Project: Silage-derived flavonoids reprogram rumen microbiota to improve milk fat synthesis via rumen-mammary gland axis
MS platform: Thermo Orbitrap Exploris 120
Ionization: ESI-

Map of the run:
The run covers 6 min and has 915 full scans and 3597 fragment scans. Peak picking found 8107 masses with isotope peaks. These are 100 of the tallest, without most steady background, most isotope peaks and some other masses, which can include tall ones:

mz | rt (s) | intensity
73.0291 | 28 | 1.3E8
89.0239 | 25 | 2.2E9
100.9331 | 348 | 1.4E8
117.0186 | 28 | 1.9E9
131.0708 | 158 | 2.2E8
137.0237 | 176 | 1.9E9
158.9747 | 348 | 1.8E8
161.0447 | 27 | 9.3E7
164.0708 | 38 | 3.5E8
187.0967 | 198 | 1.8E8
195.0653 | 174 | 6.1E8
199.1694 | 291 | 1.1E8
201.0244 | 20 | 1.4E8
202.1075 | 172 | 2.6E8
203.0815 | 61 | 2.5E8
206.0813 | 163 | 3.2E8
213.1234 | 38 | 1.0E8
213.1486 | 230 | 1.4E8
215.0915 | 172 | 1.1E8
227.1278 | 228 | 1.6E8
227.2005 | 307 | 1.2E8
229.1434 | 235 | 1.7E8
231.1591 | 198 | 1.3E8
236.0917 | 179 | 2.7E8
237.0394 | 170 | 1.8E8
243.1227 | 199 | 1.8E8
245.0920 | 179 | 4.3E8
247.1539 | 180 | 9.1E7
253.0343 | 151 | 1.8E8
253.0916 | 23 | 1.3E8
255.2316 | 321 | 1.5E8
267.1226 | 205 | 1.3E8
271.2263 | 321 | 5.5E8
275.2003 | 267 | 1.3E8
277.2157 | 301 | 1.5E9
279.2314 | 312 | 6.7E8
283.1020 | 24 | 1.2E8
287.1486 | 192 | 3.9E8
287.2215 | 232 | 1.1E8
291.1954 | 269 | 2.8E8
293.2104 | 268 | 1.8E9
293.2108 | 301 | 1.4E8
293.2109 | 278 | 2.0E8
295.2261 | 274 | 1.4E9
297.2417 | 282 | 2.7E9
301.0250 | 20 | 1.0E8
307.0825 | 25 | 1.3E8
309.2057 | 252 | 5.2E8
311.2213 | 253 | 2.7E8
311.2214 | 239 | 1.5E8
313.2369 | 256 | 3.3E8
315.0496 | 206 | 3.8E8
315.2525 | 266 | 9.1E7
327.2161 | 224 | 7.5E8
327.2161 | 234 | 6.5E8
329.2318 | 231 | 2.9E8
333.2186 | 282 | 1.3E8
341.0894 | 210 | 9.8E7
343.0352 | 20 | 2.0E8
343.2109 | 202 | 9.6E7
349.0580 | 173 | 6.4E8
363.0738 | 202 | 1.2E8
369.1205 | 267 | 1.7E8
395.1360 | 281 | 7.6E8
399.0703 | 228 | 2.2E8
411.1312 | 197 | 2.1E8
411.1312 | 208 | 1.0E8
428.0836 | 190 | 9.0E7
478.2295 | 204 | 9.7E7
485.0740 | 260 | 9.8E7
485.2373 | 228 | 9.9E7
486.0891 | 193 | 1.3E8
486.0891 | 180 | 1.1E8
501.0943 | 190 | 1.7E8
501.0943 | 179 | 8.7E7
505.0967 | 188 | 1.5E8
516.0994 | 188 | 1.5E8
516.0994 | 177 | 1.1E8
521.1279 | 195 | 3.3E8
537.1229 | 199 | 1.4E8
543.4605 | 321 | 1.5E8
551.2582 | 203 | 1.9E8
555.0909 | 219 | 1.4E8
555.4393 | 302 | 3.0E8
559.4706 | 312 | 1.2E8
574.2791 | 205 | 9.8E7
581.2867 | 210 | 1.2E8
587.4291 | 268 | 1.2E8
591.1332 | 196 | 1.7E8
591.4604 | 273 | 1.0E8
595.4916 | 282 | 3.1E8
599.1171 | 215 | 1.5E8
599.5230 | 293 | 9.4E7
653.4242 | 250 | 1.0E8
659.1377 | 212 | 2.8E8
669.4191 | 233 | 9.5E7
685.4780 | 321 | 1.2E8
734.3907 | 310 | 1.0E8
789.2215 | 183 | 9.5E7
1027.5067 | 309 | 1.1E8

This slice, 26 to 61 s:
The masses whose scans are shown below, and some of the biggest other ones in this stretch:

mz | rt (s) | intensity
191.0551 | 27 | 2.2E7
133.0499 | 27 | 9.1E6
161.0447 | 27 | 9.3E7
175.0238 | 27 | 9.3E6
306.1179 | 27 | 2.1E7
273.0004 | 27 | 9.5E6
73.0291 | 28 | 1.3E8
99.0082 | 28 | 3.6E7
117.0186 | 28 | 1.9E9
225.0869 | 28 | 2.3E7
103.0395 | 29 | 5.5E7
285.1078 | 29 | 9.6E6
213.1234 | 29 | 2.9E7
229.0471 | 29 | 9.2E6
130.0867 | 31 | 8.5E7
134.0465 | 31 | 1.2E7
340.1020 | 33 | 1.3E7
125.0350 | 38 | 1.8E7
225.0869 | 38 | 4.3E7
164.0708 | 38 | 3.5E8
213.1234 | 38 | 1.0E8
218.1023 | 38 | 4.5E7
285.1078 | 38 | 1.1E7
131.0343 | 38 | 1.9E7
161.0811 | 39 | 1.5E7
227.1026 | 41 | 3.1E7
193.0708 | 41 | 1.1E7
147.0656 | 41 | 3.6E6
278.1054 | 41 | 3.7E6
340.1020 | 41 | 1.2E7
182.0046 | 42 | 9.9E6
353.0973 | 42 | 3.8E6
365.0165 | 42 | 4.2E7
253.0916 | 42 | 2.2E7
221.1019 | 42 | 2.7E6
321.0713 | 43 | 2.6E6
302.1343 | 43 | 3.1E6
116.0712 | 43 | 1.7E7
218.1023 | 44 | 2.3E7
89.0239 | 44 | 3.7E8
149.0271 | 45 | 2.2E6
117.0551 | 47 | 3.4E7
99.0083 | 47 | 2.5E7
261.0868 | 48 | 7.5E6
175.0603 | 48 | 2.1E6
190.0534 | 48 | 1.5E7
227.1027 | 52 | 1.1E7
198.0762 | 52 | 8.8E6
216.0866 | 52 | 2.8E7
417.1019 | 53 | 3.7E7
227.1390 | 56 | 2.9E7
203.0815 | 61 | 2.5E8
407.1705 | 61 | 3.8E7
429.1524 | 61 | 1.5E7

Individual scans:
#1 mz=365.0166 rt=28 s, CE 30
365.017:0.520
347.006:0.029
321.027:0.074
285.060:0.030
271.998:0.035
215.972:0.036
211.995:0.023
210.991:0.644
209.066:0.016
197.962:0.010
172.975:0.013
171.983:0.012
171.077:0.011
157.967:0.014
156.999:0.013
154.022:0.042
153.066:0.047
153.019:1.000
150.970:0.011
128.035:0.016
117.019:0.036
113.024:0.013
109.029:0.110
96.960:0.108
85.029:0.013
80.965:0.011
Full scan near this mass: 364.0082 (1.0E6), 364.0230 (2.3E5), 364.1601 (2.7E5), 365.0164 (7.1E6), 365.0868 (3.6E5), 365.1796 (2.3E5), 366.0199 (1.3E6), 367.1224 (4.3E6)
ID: Ion formula C12H13O11S-; adduct and structure open.
Peak formulas, by exact mass:
  96.960: HO4S-
  109.029: C6H5O2-
  153.019: C7H5O4-
  210.991: C5H7O7S-
  321.027: C11H13O9S-
  365.017: precursor

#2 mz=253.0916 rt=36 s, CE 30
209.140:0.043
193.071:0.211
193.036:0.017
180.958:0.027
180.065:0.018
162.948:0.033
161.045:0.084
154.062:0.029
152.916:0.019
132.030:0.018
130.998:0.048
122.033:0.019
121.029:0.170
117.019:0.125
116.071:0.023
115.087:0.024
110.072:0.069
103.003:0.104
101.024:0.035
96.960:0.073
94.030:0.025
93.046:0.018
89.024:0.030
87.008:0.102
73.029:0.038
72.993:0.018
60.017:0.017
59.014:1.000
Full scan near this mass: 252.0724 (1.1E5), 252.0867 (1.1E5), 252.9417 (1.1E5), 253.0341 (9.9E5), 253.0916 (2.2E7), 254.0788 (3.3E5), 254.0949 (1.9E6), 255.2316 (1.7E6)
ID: Ion formula C9H17O8-; adduct and structure open.
Peak formulas, by exact mass:
  59.014: C2H3O2-
  87.008: C3H3O3-
  103.003: C3H3O4-
  117.019: C4H5O4-
  121.029: C7H5O2-
  130.998: C4H3O5-
  161.045: C6H9O5-
  193.071: C7H13O6-

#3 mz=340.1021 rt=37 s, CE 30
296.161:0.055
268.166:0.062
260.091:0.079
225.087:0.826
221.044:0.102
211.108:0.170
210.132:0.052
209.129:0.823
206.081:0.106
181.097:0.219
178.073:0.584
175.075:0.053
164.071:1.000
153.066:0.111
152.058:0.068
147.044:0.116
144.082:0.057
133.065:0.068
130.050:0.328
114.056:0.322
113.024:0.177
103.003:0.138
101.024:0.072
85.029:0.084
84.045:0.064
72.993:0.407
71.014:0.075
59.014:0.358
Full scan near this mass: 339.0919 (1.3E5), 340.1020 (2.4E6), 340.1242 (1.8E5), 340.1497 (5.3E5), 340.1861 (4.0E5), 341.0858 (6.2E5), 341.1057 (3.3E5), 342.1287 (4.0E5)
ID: C15H18NO8-; most likely C15H19NO8 as [M-H]-. No structure assigned.
Peak formulas, by exact mass:
  59.014: C2H3O2-
  71.014: C3H3O2-
  72.993: C2HO3-
  84.045: C4H6NO-
  85.029: C4H5O2-
  101.024: C4H5O3-
  103.003: C3H3O4-
  113.024: C5H5O3-
  114.056: C5H8NO2-
  130.050: C5H8NO3-
  133.065: C9H9O-
  144.082: C10H10N-
  147.044: C9H7O2-
  164.071: C9H10NO2-
  175.075: C11H11O2-
  206.081: C11H12NO3-
  221.044: C11H9O5-
  260.091: C14H14NO4-
Possible structures for C15H19NO8 [M-H]- (probability):
  O=C(O)C(Cc1ccccc1)NCC(=O)C(O)C(O)C(O)C(=O)O (10%)
  not listed (90%)

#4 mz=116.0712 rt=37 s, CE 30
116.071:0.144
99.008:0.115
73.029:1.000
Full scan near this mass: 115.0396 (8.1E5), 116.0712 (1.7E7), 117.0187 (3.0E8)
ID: C5H10NO2-; most likely C5H11NO2 as [M-H]-. No structure assigned. Likely class: Carboxylic acids and derivatives.
Peak formulas, by exact mass:
  73.029: C3H5O2-
  116.071: precursor
Possible structures for C5H11NO2 [M-H]- (probability):
  3-amino-2-methylbutanoic acid, CC(N)C(C)C(=O)O (46%)
  2-methyl-3-(methylamino)propanoic acid, CNCC(C)C(=O)O (4%)
  not listed (50%)

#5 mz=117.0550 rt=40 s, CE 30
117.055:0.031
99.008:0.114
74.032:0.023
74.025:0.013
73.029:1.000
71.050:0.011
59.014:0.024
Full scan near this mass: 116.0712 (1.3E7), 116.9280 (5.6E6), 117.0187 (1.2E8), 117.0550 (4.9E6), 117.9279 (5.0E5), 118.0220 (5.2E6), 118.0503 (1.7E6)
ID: C5H9O3-; most likely C5H10O3 as [M-H]-. No structure assigned. The spectrum may be mixed.
Peak formulas, by exact mass:
  73.029: C3H5O2-
  117.055: precursor
Possible structures for C5H10O3 [M-H]- (probability):
  3-Hydroxy-2-methyl-[S-(R,R)]-butanoic acid, CC(O)C(C)C(=O)O (23%)
  CCCC(O)C(=O)O (6%)
  2-Hydroxy-3-methylbutyric acid, CC(C)C(O)C(=O)O (5%)
  2-hydroxy-2-methylbutyric acid, CCC(C)(O)C(=O)O (4%)
  not listed (62%)

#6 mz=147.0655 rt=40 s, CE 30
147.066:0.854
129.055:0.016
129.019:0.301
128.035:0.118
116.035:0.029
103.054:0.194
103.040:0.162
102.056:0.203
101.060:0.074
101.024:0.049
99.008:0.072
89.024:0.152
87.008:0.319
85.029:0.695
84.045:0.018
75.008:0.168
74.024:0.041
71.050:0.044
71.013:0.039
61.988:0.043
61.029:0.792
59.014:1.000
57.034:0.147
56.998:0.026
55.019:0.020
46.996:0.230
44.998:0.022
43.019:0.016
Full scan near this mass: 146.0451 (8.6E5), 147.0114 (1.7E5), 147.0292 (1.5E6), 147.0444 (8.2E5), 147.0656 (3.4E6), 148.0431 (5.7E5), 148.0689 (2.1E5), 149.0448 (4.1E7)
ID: Ion formula C6H11O4-; adduct and structure open.
Peak formulas, by exact mass:
  57.034: C3H5O-
  59.014: C2H3O2-
  61.029: C2H5O2-
  71.050: C4H7O-
  75.008: C2H3O3-
  85.029: C4H5O2-
  87.008: C3H3O3-
  89.024: C3H5O3-
  99.008: C4H3O3-
  101.024: C4H5O3-
  101.060: C5H9O2-
  103.040: C4H7O3-
  147.066: precursor

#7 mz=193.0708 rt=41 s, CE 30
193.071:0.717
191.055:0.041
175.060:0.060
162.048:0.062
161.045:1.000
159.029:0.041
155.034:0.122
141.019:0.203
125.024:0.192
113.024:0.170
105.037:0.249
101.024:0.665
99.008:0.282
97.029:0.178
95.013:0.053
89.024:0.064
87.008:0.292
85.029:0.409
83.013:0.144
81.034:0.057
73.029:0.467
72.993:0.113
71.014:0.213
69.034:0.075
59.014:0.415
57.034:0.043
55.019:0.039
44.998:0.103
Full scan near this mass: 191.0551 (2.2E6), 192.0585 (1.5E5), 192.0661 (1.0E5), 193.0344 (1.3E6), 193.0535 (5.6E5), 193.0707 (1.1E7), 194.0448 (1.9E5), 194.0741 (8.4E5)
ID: C7H14O6, [M-H]-: Quebrachitol or an isomer (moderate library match). COC1C(O)C(O)C(O)C(O)C1O. (Organic oxygen compounds / Organooxygen compounds).
Peak formulas, by exact mass:
  55.019: C3H3O-
  57.034: C3H5O-
  59.014: C2H3O2-
  69.034: C4H5O-
  71.014: C3H3O2-
  72.993: C2HO3-
  73.029: C3H5O2-
  81.034: C5H5O-
  83.013: C4H3O2-
  85.029: C4H5O2-
  87.008: C3H3O3-
  95.013: C5H3O2-
  97.029: C5H5O2-
  99.008: C4H3O3-
  101.024: C4H5O3-
  113.024: C5H5O3-
  125.024: C6H5O3-
  141.019: C6H5O4-
  159.029: C6H7O5-
  161.045: C6H9O5-
  175.060: C7H11O5-
  193.071: precursor

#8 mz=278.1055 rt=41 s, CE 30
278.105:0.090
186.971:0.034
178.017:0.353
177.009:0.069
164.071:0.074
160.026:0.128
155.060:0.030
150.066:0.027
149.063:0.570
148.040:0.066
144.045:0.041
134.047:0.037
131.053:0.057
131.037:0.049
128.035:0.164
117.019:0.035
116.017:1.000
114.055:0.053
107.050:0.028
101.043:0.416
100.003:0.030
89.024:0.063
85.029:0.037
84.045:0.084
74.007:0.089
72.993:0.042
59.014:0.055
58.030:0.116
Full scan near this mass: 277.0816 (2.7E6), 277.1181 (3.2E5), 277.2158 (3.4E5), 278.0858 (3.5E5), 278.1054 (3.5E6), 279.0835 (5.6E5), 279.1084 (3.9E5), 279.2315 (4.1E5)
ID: C11H20NO5S-; most likely C11H21NO5S as [M-H]-. No structure assigned. Likely class: Carboxylic acids and derivatives.
Peak formulas, by exact mass:
  58.030: C2H4NO-
  59.014: C2H3O2-
  72.993: C2HO3-
  74.007: C2H4NS-
  84.045: C4H6NO-
  89.024: C3H5O3-
  101.043: C5H9S-
  114.055: C5H8NO2-
  116.017: C4H6NOS-
  128.035: C5H6NO3-
  131.053: C6H11OS-
  144.045: C9H6NO-
  148.040: C8H6NO2-
  149.063: C6H13O2S-
  164.071: C9H10NO2-
  178.017: C5H8NO4S-
  278.105: precursor

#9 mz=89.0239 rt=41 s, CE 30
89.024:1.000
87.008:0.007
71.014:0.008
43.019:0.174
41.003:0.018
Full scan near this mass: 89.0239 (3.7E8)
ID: Ion formula C3H5O3-; adduct and structure open. Possibly formed in the source.
Peak formulas, by exact mass:
  41.003: C2HO-
  43.019: C2H3O-
  71.014: C3H3O2-
  89.024: precursor

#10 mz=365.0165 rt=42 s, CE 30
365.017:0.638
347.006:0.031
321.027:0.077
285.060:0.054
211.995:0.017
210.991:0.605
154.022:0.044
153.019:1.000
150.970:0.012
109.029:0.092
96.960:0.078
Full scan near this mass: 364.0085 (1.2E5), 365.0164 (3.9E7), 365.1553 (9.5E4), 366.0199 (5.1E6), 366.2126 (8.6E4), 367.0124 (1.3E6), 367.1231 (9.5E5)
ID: Ion formula C12H13O11S-; adduct and structure open.
Peak formulas, by exact mass:
  96.960: HO4S-
  109.029: C6H5O2-
  153.019: C7H5O4-
  210.991: C5H7O7S-
  285.060: C12H13O8-
  321.027: C11H13O9S-
  365.017: precursor

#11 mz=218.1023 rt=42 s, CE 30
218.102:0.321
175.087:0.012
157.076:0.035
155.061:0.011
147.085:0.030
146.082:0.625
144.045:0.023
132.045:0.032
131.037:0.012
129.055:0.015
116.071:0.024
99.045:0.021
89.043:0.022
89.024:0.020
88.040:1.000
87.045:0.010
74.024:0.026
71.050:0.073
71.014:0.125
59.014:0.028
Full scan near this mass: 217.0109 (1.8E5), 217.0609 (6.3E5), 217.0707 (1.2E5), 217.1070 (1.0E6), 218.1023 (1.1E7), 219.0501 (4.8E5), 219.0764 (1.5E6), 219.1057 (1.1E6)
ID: C9H17NO5, seen as [M-H]-. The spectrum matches pantothenic acid, C(O)C(C)(C)C(O)C(=O)NCCC(=O)O (MSI level 2). Belongs to Organooxygen compounds.
Peak formulas, by exact mass:
  59.014: C2H3O2- acetate or sugar cross-ring ion
  71.014: C3H3O2-
  71.050: C4H7O- (piece *C(C)(C)CO)
  88.040: C3H6NO2-
  99.045: C5H7O2-
  116.071: C5H10NO2-
  129.055: C6H9O3- (piece *C(=O)C(O)C(C)(C)CO)
  146.082: C6H12NO3- (piece *NC(=O)C(O)C(C)(C)CO)
  218.102: precursor

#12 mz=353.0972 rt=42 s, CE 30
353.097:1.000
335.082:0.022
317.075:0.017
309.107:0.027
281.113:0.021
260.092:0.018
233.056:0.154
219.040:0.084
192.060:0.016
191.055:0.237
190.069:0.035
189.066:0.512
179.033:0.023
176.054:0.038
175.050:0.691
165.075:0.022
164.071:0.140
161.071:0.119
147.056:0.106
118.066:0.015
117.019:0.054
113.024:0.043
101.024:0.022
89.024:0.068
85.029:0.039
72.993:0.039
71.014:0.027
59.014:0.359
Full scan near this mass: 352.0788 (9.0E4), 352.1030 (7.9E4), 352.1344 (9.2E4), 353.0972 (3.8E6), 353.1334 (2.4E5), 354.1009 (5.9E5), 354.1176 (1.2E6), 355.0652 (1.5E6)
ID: C15H17N2O8-; most likely C15H18N2O8 as [M-H]-. No structure assigned. Likely class: Diazanaphthalenes.
Peak formulas, by exact mass:
  59.014: C2H3O2-
  72.993: C2HO3-
  85.029: C4H5O2-
  89.024: C3H5O3-
  113.024: C5H5O3-
  117.019: C4H5O4-
  147.056: C8H7N2O-
  161.071: C9H9N2O-
  164.071: C9H10NO2-
  175.050: C9H7N2O2-
  189.066: C10H9N2O2-
  191.055: C7H11O6-
  219.040: C10H7N2O4-
  233.056: C11H9N2O4-
  353.097: precursor

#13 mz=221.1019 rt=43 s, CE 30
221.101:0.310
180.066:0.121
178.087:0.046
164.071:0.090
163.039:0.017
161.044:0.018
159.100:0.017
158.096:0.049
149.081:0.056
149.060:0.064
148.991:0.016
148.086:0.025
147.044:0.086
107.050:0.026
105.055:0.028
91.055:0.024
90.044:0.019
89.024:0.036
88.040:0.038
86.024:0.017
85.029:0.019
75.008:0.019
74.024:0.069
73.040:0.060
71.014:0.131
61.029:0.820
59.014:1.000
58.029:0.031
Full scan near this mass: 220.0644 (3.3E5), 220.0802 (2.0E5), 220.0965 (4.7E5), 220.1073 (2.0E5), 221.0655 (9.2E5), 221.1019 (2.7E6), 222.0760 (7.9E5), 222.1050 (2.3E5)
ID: Ion formula C9H17O6-; adduct and structure open.
Peak formulas, by exact mass:
  59.014: C2H3O2-
  61.029: C2H5O2-
  71.014: C3H3O2-
  149.060: C9H9O2-
  149.081: C6H13O4-
  221.101: precursor

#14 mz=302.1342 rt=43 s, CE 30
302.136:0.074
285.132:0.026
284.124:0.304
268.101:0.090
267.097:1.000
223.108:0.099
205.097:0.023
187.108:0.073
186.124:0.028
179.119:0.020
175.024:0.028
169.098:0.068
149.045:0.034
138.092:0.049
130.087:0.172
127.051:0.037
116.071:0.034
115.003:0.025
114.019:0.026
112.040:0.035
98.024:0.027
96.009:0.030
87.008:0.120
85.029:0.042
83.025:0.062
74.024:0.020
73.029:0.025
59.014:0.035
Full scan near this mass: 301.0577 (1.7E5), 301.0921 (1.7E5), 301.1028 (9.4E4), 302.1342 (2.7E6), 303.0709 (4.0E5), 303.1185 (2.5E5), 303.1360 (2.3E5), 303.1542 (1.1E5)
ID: C12H20N3O6-; most likely C12H21N3O6 as [M-H]-. No structure assigned. Likely class: Polypeptides.
Peak formulas, by exact mass:
  83.025: C3H3N2O-
  85.029: C4H5O2-
  87.008: C3H3O3-
  130.087: C6H12NO2-
  138.092: C8H12NO-
  169.098: C8H13N2O2-
  187.108: C8H15N2O3-
  223.108: C11H15N2O3-
  267.097: C12H15N2O5-
  284.124: C12H18N3O5-
  302.136: precursor
Possible structures for C12H21N3O6 [M-H]- (probability):
  Asp-Gly-Leu, CC(C)CC(NC(=O)CNC(=O)C(N)CC(=O)O)C(=O)O (18%)
  Asp-Gly-Ile, CCC(C)C(NC(=O)CNC(=O)C(N)CC(=O)O)C(=O)O (8%)
  not listed (74%)

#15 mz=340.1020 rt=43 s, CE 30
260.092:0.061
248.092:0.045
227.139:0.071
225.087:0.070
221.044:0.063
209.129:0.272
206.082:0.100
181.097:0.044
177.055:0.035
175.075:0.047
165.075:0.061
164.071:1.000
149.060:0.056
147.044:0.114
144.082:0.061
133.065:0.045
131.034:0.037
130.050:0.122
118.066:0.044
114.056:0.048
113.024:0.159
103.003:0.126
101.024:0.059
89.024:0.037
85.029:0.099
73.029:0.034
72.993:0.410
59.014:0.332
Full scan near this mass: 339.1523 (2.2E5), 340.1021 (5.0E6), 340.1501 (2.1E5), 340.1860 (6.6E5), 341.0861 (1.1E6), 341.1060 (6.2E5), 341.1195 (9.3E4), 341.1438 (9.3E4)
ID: C15H18NO8-; most likely C15H19NO8 as [M-H]-. No structure assigned.
Peak formulas, by exact mass:
  59.014: C2H3O2-
  72.993: C2HO3-
  85.029: C4H5O2-
  101.024: C4H5O3-
  103.003: C3H3O4-
  113.024: C5H5O3-
  114.056: C5H8NO2-
  118.066: C8H8N-
  130.050: C5H8NO3-
  133.065: C9H9O-
  144.082: C10H10N-
  147.044: C9H7O2-
  149.060: C9H9O2-
  164.071: C9H10NO2-
  175.075: C11H11O2-
  206.082: C11H12NO3-
  221.044: C11H9O5-
  248.092: C13H14NO4-
  260.092: C14H14NO4-
Possible structures for C15H19NO8 [M-H]- (probability):
  O=C(O)C(Cc1ccccc1)NCC(=O)C(O)C(O)C(O)C(=O)O (10%)
  not listed (90%)

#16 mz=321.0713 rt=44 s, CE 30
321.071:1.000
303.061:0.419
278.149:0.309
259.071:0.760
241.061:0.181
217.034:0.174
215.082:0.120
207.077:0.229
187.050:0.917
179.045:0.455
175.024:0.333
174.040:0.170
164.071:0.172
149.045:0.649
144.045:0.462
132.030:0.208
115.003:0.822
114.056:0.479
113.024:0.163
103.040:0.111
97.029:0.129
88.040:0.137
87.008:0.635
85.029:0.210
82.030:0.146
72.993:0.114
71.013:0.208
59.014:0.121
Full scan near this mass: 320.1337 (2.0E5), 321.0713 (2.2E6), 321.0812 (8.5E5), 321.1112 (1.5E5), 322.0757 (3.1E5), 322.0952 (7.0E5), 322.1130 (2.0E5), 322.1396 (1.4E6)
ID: C14H13N2O7-; most likely C14H14N2O7 as [M-H]-. No structure assigned. Likely class: Carboxylic acids and derivatives.
Peak formulas, by exact mass:
  59.014: C2H3O2-
  71.013: C3H3O2-
  72.993: C2HO3-
  82.030: C4H4NO-
  85.029: C4H5O2-
  87.008: C3H3O3-
  88.040: C3H6NO2-
  97.029: C5H5O2-
  103.040: C4H7O3-
  113.024: C5H5O3-
  114.056: C5H8NO2-
  115.003: C4H3O4-
  132.030: C4H6NO4-
  144.045: C9H6NO-
  164.071: C9H10NO2-
  174.040: C6H8NO5-
  175.024: C6H7O6-
  179.045: C8H7N2O3-
  187.050: C10H7N2O2-
  207.077: C10H11N2O3-
  215.082: C12H11N2O2-
  217.034: C8H9O7-
  241.061: C13H9N2O3-
  259.071: C13H11N2O4-
  303.061: C14H11N2O6-
  321.071: precursor
Possible structures for C14H14N2O7 [M-H]- (probability):
  O=C(O)CC(NC(=O)CC1(O)C(=O)Nc2ccccc21)C(=O)O (49%)
  not listed (51%)

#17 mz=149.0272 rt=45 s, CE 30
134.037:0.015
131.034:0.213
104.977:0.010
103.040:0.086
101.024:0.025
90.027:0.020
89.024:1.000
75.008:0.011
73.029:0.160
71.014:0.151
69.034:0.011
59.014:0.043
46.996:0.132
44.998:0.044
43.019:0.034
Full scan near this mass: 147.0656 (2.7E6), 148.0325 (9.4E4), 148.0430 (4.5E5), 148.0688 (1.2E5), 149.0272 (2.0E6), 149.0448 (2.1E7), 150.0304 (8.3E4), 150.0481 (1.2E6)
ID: C5H9O3S-; most likely C5H10O3S as [M-H]-. No structure assigned.
Peak formulas, by exact mass:
  44.998: CHO2-
  46.996: CH3S-
  59.014: C2H3O2-
  71.014: C3H3O2-
  73.029: C3H5O2-
  89.024: C3H5O3-
  103.040: C4H7O3-

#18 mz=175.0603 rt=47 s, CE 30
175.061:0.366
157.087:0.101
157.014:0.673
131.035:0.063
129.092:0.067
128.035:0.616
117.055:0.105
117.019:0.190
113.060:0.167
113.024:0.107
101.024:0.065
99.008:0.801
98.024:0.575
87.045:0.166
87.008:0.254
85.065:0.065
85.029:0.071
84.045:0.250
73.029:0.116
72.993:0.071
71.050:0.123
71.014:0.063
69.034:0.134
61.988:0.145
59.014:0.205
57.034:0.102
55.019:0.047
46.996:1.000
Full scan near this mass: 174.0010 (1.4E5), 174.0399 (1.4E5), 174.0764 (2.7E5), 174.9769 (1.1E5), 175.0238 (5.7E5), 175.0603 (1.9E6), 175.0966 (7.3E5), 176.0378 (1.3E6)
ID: Ion formula C7H11O5-; adduct and structure open.

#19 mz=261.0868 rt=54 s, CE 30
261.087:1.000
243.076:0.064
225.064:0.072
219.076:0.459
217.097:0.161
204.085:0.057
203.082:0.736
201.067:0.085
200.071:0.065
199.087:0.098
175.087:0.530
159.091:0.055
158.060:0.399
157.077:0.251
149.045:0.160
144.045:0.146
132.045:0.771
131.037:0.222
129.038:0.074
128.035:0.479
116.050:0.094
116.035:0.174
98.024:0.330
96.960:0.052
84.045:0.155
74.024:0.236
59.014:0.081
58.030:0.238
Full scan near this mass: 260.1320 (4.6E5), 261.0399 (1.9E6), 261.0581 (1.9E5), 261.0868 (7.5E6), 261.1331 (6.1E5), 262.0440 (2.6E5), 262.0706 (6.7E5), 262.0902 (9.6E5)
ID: Ion formula C13H13N2O4-; adduct and structure open.
Peak formulas, by exact mass:
  58.030: C2H4NO-
  59.014: C2H3O2-
  74.024: C2H4NO2-
  84.045: C4H6NO-
  98.024: C4H4NO2-
  116.035: C4H6NO3-
  116.050: C8H6N-
  128.035: C5H6NO3-
  131.037: C8H5NO-•
  132.045: C8H6NO-
  144.045: C9H6NO-
  157.077: C10H9N2-
  158.060: C10H8NO-
  175.087: C10H11N2O-
  199.087: C12H11N2O-
  200.071: C12H10NO2-
  201.067: C11H9N2O2-
  203.082: C11H11N2O2-
  217.097: C12H13N2O2-
  219.076: C11H11N2O3-
  243.076: C13H11N2O3-
  261.087: precursor

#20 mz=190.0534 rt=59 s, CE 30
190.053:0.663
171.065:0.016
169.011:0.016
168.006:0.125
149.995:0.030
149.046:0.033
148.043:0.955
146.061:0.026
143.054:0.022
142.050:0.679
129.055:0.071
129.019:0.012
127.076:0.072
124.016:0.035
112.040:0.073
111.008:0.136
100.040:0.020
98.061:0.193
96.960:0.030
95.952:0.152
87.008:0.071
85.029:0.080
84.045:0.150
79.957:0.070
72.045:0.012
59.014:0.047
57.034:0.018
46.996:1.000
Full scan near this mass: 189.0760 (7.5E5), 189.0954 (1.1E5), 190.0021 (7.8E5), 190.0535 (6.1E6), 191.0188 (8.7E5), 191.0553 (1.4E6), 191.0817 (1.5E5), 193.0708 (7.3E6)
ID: Level 2: N-acetyl-dl-methionine | C7H13NO3S | [M-H]- | CC(=O)NC(CCSC)C(=O)O. Compound class: Carboxylic acids and derivatives.
Peak formulas, by exact mass:
  46.996: CH3S-
  84.045: C4H6NO-
  98.061: C5H8NO-
  100.040: C4H6NO2-
  112.040: C5H6NO2-
  142.050: C6H8NO3-
  148.043: C5H10NO2S-
  190.053: precursor

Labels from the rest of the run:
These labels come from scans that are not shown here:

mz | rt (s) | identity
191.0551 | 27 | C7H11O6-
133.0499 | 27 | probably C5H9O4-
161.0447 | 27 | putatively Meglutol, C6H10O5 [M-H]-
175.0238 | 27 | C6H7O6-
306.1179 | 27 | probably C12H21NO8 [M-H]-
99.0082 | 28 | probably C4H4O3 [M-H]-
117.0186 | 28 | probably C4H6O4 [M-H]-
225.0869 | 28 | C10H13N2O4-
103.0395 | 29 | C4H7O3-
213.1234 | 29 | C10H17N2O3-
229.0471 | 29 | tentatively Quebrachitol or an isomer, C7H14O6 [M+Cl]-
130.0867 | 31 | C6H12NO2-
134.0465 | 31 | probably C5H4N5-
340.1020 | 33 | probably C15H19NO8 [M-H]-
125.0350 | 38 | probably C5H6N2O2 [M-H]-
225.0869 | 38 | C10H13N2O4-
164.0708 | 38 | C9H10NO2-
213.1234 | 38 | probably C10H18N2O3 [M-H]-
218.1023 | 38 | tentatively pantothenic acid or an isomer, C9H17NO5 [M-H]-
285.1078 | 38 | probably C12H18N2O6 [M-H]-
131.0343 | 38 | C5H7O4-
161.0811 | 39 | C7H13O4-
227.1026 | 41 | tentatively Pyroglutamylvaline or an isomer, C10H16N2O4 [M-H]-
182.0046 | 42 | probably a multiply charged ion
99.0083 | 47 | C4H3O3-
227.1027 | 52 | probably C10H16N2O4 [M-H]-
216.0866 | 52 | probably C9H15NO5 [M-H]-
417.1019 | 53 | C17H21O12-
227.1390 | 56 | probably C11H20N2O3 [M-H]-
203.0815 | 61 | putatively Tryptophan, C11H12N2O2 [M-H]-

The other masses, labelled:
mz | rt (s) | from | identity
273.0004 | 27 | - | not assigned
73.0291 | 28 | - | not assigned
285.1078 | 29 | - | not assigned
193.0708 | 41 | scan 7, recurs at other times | tentatively Quebrachitol or an isomer, C7H14O6 [M-H]- (perhaps background, or a peak's tail)
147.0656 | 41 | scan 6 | C6H11O4-
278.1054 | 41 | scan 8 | probably C11H21NO5S [M-H]-
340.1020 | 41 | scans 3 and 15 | probably C15H19NO8 [M-H]-
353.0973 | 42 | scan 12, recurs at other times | probably C15H18N2O8 [M-H]- (perhaps background, or a peak's tail)
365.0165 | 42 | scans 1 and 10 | C12H13O11S-
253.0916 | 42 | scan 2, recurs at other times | C9H17O8- (perhaps background, or a peak's tail)
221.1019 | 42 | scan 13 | C9H17O6-
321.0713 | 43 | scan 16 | probably C14H14N2O7 [M-H]-
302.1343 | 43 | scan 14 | probably C12H21N3O6 [M-H]-
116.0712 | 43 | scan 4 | probably C5H11NO2 [M-H]-
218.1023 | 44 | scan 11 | putatively pantothenic acid, C9H17NO5 [M-H]-
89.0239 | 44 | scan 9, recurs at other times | C3H5O3- (perhaps background, or a peak's tail)
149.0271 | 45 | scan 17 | probably C5H10O3S [M-H]-
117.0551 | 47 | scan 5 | probably C5H10O3 [M-H]- (the spectrum may be mixed)
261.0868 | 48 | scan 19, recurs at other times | C13H13N2O4- (perhaps background, or a peak's tail)
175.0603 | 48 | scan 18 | probably C7H11O5-
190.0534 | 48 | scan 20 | putatively N-acetyl-dl-methionine, C7H13NO3S [M-H]-
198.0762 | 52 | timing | probably [M-H-H2O]- of the molecule that gives 216.0866 (C9H15NO5)
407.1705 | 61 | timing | probably [2M-H]- of the molecule that gives 203.0815 (putatively Tryptophan)
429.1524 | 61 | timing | probably [2M+Na-2H]- of the molecule that gives 203.0815 (putatively Tryptophan)

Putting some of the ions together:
- At 52 s, 2 masses probably come from one molecule, C9H15NO5: 216.0866 [M-H]- and 198.0762 [M-H-H2O]-.
- At 61 s, 3 masses probably come from one molecule, putatively Tryptophan (C11H12N2O2): 203.0815 [M-H]-, 407.1705 [2M-H]- and 429.1524 [2M+Na-2H]-.